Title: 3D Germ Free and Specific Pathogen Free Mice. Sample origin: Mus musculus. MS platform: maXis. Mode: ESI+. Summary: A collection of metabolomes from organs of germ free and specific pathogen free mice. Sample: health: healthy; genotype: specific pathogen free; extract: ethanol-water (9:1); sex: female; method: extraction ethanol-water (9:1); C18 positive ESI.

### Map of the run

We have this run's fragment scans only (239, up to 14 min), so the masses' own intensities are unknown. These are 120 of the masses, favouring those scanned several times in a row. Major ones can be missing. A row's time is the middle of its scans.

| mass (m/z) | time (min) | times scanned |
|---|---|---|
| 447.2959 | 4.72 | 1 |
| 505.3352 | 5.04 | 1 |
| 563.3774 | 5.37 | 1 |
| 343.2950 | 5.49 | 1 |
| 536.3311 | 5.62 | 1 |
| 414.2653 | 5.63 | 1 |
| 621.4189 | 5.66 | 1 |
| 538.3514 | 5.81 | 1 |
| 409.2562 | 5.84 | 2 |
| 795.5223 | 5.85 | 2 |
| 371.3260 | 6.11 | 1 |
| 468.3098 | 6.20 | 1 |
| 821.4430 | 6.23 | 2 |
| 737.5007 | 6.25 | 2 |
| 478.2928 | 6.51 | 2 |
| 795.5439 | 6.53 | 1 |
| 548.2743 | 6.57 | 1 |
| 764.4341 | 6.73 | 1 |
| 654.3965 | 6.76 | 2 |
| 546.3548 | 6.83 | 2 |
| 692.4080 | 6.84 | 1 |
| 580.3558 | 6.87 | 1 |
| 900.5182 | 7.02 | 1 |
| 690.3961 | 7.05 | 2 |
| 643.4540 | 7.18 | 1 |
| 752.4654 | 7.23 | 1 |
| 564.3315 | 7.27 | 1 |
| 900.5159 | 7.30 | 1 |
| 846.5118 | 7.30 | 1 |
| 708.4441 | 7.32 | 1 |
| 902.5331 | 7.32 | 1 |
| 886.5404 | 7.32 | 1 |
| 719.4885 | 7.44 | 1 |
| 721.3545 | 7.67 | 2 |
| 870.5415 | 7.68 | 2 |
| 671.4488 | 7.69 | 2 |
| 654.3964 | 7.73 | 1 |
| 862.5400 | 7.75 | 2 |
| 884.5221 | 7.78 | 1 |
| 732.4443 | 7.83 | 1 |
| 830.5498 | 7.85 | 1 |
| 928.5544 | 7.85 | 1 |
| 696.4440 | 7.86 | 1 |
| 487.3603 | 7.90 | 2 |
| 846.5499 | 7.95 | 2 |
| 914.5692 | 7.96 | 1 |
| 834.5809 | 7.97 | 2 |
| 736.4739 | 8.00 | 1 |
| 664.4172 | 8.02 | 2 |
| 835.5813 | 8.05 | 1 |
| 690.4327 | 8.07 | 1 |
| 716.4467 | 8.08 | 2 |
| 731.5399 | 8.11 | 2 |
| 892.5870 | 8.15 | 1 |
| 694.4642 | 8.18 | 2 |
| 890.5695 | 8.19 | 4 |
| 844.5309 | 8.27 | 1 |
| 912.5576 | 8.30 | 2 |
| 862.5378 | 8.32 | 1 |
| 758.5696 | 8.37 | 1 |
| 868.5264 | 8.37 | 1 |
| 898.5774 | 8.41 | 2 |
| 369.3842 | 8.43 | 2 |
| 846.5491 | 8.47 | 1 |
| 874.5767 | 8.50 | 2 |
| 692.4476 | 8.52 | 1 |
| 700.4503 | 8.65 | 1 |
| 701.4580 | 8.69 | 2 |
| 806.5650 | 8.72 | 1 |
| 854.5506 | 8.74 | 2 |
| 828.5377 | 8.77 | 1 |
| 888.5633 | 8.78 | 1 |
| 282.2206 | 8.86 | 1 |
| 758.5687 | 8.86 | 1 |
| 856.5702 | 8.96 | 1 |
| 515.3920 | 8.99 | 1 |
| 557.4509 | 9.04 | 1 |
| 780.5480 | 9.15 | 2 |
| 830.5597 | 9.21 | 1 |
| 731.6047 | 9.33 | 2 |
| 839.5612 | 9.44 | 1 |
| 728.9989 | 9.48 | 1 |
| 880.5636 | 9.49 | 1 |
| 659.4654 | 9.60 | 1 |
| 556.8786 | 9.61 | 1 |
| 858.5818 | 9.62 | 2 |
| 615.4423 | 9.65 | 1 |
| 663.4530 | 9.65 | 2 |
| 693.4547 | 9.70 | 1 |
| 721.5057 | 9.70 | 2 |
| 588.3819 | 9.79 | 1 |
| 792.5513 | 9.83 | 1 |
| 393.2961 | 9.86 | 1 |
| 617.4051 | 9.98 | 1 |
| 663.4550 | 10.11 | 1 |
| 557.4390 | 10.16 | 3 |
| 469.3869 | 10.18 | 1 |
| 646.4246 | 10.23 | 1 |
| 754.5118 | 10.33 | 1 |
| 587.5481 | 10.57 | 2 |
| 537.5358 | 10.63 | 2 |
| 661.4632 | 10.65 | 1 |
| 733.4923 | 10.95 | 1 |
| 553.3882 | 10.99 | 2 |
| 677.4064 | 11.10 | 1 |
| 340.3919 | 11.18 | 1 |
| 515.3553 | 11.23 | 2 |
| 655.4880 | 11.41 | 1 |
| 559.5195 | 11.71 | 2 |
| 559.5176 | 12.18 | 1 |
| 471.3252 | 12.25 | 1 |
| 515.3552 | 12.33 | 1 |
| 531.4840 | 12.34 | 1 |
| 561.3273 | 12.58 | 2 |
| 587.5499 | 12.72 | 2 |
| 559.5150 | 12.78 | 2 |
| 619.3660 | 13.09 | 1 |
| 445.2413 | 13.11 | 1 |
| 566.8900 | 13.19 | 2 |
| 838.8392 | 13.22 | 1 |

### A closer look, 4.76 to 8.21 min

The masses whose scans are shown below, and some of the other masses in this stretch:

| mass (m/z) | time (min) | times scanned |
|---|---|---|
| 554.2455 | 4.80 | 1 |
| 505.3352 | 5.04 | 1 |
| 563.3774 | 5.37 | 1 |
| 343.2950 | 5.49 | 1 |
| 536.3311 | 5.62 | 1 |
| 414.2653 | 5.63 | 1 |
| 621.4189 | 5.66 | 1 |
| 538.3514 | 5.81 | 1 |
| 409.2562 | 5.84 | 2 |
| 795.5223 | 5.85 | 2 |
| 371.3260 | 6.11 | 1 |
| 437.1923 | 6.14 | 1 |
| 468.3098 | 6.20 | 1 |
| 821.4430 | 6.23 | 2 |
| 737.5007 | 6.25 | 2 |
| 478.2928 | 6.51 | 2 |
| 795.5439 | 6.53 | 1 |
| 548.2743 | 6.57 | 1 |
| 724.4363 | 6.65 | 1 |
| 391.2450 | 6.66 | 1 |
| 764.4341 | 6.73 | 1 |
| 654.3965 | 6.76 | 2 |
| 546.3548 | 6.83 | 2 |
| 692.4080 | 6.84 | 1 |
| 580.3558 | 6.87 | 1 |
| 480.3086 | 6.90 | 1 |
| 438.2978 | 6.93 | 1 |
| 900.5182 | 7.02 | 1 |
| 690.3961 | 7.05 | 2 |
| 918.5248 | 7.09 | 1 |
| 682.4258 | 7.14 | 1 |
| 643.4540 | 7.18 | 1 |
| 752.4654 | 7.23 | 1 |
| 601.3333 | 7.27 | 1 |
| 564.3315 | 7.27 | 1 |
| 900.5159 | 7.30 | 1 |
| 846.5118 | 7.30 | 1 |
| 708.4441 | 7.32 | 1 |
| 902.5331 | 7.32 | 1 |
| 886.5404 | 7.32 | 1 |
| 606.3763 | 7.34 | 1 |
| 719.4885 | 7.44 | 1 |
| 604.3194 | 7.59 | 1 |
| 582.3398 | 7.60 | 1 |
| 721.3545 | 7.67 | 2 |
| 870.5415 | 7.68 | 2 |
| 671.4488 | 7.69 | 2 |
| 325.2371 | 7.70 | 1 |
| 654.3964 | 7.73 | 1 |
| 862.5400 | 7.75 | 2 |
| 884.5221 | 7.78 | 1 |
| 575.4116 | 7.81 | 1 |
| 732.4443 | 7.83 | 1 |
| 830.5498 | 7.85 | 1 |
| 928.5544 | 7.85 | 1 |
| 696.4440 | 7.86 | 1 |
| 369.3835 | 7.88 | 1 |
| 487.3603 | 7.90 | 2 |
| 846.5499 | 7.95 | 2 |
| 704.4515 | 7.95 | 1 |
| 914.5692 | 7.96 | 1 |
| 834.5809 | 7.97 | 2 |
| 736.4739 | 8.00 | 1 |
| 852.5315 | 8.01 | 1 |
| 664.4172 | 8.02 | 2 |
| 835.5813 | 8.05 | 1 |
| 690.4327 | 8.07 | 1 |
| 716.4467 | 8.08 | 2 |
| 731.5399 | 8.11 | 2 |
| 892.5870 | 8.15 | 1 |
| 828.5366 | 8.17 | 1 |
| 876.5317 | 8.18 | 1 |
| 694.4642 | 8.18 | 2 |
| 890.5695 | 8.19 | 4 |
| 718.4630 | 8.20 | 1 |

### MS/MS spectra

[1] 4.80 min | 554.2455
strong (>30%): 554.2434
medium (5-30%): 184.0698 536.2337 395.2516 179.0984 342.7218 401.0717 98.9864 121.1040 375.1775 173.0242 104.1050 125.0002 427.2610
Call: Formula C27H33FN7O3P ([M+H]+), rings plus double bonds: 15. No structure assigned.

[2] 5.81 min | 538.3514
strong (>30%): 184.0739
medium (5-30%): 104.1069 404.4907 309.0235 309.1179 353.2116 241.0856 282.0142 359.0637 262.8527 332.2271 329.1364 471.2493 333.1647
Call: Likely formula C26H52NO8P ([M+H]+, ion C26H53NO8P+).

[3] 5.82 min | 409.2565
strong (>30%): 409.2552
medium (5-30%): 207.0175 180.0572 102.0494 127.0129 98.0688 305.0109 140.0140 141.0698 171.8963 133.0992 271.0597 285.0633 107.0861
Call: Small ions: 141.0698 C11H9+, 107.0861 C8H11+.

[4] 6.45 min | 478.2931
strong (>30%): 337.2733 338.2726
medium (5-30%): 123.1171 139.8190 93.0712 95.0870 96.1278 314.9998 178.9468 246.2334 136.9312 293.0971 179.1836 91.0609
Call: Tentative composition C23H45NO7P+.

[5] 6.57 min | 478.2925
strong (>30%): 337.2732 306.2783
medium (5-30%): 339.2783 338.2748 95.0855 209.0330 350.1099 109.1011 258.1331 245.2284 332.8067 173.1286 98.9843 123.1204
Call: Level 3: LPE 18:2 | C23H44NO7P | [M+H]+. Double-bond position and branching are not determined.
Peaks: 95.0855 = C7H11+ | 98.9843 = H4O4P+ | 109.1011 = C8H13+ | 306.2783 = C20H36NO+ | 337.2732 = C21H37O3+

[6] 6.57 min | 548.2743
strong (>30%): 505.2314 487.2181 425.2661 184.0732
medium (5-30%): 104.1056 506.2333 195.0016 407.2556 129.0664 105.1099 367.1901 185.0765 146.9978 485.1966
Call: Ion formula C27H44NNaO7P+; adduct and structure open. Another ion of the same compound would help confirm this. (p = 0.91).
Peaks: 407.2556 = C25H36NaO3+ | 505.2314 = C25H39NaO7P+ loss of C2H5N

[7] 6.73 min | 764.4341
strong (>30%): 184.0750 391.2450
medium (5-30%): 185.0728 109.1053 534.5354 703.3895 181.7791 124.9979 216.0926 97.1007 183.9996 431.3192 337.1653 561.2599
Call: Small ions: 97.1007 C7H13+.

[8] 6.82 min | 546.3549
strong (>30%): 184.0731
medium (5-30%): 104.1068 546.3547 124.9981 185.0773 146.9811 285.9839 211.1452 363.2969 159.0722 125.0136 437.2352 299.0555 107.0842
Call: Likely formula C28H52NO7P ([M+H]+, ion C28H53NO7P+).

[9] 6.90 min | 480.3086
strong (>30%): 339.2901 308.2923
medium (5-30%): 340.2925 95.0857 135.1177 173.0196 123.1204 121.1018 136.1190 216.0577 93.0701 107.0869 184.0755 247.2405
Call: Ion formula C23H47NO7P+; adduct and structure open. (p = 1.00). Likely class: Glycerophospholipids.
Peaks: 93.0701 = C7H9+ | 95.0857 = C7H11+ | 121.1018 = C9H13+ | 135.1177 = C10H15+ | 247.2405 = C18H31+ | 339.2901 = C21H39O3+

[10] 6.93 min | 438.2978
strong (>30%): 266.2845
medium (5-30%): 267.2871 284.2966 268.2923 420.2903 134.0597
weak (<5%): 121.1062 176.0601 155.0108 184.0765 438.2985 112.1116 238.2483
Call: Likely formula C21H44NO6P ([M+H]+, ion C21H45NO6P+). (p = 0.92). Likely class: Glycerophospholipids.
Peaks: 112.1116 = C7H14N+ | 134.0597 = C8H8NO+ | 155.0108 = C3H8O5P+ | 266.2845 = C18H36N+ | 438.2985 = precursor

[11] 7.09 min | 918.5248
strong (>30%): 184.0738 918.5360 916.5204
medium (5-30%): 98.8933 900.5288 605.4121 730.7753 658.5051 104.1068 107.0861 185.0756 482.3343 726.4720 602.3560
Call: Small ions: 107.0861 C8H11+, 104.1068 C5H14NO+.

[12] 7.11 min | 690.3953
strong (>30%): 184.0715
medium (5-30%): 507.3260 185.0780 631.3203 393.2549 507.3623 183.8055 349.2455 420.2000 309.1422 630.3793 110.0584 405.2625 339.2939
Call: Tentative composition C34H61NO11P+. This scan alone may not settle the call.

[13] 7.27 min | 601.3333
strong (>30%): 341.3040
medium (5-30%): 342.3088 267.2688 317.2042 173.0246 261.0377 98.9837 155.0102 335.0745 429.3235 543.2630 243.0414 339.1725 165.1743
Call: Likely the lipid LPI 18:0 (C27H53O12P, [M+H]+). (p = 0.75).
Peaks: 98.9837 = H4O4P+ | 155.0102 = C3H8O5P+ | 243.0414 = C10H12O5P+ | 261.0377 = C6H14O9P+ | 267.2688 = C18H35O+ | 335.0745 = C9H20O11P+ | 341.3040 = C21H41O3+ | 429.3235 = C24H45O6+

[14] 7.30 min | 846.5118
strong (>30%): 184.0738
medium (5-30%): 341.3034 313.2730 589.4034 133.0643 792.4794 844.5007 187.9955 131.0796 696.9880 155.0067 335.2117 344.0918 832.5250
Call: Mass differences fit 3 H2O to 792.4794.

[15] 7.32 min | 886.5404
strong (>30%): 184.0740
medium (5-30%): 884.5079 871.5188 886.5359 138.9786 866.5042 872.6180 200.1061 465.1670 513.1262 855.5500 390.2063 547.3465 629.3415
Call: Tentative composition C46H81NO13P+. (p = 0.63).
Peaks: 138.9786 = C2H4O5P+ | 200.1061 = C13H14NO+ | 547.3465 = C28H51O10+ | 871.5188 = C45H78NO13P+• | 886.5359 = precursor

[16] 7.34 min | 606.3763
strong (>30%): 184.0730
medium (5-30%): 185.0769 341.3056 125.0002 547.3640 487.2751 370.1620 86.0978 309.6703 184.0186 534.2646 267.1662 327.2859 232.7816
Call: Tentatively the lipid PC 22:2;O (C30H56NO9P, [M+H]+). (p = 0.58).
Peaks: 125.0002 = C2H6O4P+ | 341.3056 = C21H41O3+ | 370.1620 = C14H29NO8P+

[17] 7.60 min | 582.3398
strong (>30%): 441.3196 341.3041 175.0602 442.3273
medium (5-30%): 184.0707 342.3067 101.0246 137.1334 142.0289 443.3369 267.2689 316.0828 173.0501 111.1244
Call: Tentative composition C27H53NO10P+. (p = 0.60). Likely class: Glycerophospholipids.
Peaks: 137.1334 = C10H17+ | 175.0602 = C7H11O5+ | 267.2689 = C18H35O+ | 341.3041 = C21H41O3+ | 441.3196 = C25H45O6+ | 442.3273 = C21H49NO6P+ | 443.3369 = C25H47O6+

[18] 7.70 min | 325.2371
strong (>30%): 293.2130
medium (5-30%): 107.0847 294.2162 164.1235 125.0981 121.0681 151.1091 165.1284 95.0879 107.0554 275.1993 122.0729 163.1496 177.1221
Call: Tentative composition C19H33O4+.

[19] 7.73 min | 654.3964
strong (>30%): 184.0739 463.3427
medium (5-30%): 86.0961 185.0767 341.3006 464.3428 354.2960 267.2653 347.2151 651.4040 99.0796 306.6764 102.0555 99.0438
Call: Small ions: 102.0555 C4H8NO2+, 86.0961 C5H12N+.

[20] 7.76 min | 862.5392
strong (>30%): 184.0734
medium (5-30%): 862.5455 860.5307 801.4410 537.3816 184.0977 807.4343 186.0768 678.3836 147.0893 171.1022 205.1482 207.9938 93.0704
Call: Small ions: 171.1022 C9H15O3+, 93.0704 C7H9+.

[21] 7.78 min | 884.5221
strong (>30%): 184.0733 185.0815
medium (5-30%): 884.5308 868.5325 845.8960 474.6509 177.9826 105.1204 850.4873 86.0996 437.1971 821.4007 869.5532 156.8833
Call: Tentative composition C46H79NO13P+. This scan alone may not settle the call. (p = 0.78).
Peaks: 185.0815 = C9H13O4+ | 437.1971 = C26H29O6+ | 850.4873 = C45H73NO12P+ | 884.5308 = precursor

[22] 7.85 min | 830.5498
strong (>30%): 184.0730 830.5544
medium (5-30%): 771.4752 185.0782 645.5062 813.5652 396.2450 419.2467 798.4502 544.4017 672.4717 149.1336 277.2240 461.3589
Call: Tentative composition C44H81NO11P+. This scan alone may not settle the call. (p = 0.72).
Peaks: 419.2467 = C27H33NO3+• | 544.4017 = C33H54NO5+ | 645.5062 = C40H69O6+ | 830.5544 = precursor

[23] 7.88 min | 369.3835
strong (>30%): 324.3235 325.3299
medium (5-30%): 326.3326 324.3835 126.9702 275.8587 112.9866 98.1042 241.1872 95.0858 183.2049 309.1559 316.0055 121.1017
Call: Tentative composition C23H49N2O+.

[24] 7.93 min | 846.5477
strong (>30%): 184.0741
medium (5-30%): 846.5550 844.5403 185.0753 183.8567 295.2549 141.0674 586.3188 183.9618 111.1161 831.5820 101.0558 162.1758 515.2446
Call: Likely formula C44H80NO12P ([M+H]+, ion C44H81NO12P+). (p = 0.75). Likely class: Glycerophospholipids.
Peaks: 111.1161 = C8H15+ | 141.0674 = C4H14O3P+ | 846.5550 = precursor

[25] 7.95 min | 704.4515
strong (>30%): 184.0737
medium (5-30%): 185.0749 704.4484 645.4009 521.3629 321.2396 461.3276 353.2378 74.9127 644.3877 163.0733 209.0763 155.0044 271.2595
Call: Tentatively the lipid PS 30:2 (C36H66NO10P, [M+H]+). (p = 0.58).
Peaks: 461.3276 = C28H45O5+ | 645.4009 = C33H60NO9P+• | 704.4484 = precursor

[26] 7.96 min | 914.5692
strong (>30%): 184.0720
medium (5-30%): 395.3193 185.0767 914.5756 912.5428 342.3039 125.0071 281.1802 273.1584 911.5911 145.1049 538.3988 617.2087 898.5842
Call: Tentative composition C48H85NO13P+. This scan alone may not settle the call. (p = 0.74).
Peaks: 395.3193 = C27H41NO+• | 914.5756 = precursor

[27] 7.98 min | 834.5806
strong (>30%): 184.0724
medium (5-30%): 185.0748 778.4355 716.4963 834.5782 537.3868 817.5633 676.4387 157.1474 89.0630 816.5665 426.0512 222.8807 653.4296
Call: Tentative composition C44H85NO11P+. This scan alone may not settle the call. (p = 0.62).
Peaks: 817.5633 = C44H82O11P+ loss of NH3 | 834.5782 = precursor

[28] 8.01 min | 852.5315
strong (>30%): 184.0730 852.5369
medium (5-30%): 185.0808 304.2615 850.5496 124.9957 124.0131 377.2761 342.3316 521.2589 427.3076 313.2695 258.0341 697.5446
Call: Tentative composition C46H79NO11P+. This scan alone may not settle the call. (p = 0.63).
Peaks: 185.0808 = C9H13O4+ | 852.5369 = precursor

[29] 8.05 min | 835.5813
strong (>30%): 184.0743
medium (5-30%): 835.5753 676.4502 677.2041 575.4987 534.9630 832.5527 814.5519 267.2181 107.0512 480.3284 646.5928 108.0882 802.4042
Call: Tentative composition C43H84N2O11P+. This scan alone may not settle the call. (p = 0.72)

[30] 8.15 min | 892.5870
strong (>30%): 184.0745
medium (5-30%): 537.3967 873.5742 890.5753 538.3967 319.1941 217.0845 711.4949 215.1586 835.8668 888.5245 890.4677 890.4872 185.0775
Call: Level 4: C53H83NO8P+.
Peaks: 217.0845 = C6H18O6P+

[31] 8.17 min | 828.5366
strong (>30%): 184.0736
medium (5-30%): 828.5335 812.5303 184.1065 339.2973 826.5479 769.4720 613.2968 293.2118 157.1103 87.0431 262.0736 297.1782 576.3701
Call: Likely formula C44H78NO11P ([M+H]+, ion C44H79NO11P+). (p = 0.75).
Peaks: 87.0431 = C4H7O2+ | 293.2118 = C18H29O3+ | 828.5335 = precursor

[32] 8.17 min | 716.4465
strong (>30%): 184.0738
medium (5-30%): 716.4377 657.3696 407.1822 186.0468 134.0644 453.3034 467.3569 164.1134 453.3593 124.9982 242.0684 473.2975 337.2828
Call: Tentative composition C35H68NNaO10P+. (p = 0.60). Likely class: Glycerophospholipids.
Peaks: 453.3593 = C27H49O5+

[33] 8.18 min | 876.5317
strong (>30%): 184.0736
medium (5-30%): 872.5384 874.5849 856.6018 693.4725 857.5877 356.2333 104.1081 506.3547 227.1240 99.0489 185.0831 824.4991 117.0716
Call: Tentative composition C46H80NNaO11P+. Another ion of the same compound would help confirm this. (p = 0.62).
Peaks: 227.1240 = C10H20NaO4+

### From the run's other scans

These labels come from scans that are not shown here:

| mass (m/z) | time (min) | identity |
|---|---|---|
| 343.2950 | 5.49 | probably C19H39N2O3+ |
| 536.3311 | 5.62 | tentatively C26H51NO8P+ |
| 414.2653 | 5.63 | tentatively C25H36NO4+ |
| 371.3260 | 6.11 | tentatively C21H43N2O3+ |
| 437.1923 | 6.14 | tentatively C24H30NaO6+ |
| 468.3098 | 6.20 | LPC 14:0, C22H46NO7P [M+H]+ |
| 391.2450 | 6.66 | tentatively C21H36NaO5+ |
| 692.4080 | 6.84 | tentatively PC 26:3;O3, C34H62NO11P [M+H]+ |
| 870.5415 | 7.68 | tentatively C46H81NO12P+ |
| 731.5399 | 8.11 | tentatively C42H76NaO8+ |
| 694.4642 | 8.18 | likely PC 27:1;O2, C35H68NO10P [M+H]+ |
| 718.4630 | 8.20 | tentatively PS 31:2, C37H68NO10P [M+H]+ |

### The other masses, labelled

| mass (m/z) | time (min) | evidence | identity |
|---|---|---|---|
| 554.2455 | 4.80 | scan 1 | probably C27H33FN7O3P [M+H]+ |
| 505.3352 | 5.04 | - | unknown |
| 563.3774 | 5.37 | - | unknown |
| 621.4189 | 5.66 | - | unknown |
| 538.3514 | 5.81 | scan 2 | probably C26H52NO8P [M+H]+ |
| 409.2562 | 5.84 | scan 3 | unknown |
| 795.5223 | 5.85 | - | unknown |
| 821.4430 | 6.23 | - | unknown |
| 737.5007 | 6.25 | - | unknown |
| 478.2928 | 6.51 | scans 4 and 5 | LPE 18:2, C23H44NO7P [M+H]+ |
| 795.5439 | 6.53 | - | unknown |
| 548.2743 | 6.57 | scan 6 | probably C27H44NNaO7P+ |
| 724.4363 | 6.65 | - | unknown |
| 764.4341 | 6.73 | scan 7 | unknown |
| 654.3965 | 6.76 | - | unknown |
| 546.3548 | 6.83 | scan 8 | probably C28H52NO7P [M+H]+ |
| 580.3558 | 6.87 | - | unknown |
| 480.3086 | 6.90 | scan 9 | C23H47NO7P+ |
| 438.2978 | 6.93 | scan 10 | probably C21H44NO6P [M+H]+ |
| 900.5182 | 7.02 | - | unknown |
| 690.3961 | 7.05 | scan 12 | tentatively C34H61NO11P+ |
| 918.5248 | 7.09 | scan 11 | unknown |
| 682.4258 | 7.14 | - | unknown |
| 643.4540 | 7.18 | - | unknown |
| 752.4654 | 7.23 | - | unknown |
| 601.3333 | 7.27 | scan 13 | likely LPI 18:0, C27H53O12P [M+H]+ |
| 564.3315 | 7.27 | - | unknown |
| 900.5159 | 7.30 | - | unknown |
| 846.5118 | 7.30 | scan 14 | unknown |
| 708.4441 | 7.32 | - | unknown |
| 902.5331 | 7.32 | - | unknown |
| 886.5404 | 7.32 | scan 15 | tentatively C46H81NO13P+ |
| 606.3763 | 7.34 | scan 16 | tentatively PC 22:2;O, C30H56NO9P [M+H]+ |
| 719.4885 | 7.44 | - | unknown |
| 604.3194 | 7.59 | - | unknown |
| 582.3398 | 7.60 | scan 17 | tentatively C27H53NO10P+ |
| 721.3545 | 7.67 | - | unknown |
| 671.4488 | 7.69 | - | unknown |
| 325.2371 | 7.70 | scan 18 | tentatively C19H33O4+ |
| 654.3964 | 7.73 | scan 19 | unknown |
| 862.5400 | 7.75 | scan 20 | unknown |
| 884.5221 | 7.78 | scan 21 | tentatively C46H79NO13P+ |
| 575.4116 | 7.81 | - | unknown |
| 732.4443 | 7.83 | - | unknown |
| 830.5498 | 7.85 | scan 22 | tentatively C44H81NO11P+ |
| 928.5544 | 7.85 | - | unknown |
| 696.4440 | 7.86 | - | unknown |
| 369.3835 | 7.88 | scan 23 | tentatively C23H49N2O+ |
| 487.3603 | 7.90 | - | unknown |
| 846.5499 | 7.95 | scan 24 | probably C44H80NO12P [M+H]+ |
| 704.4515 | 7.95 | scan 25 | tentatively PS 30:2, C36H66NO10P [M+H]+ |
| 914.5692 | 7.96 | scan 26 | tentatively C48H85NO13P+ |
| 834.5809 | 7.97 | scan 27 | tentatively C44H85NO11P+ |
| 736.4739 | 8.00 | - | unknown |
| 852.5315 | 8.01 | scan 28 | tentatively C46H79NO11P+ |
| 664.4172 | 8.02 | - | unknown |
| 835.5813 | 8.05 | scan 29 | tentatively C43H84N2O11P+ |
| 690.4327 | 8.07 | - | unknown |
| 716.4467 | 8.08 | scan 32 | tentatively C35H68NNaO10P+ |
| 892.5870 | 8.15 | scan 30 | C53H83NO8P+ |
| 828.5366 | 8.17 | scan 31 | probably C44H78NO11P [M+H]+ |
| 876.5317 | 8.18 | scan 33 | tentatively C46H80NNaO11P+ |
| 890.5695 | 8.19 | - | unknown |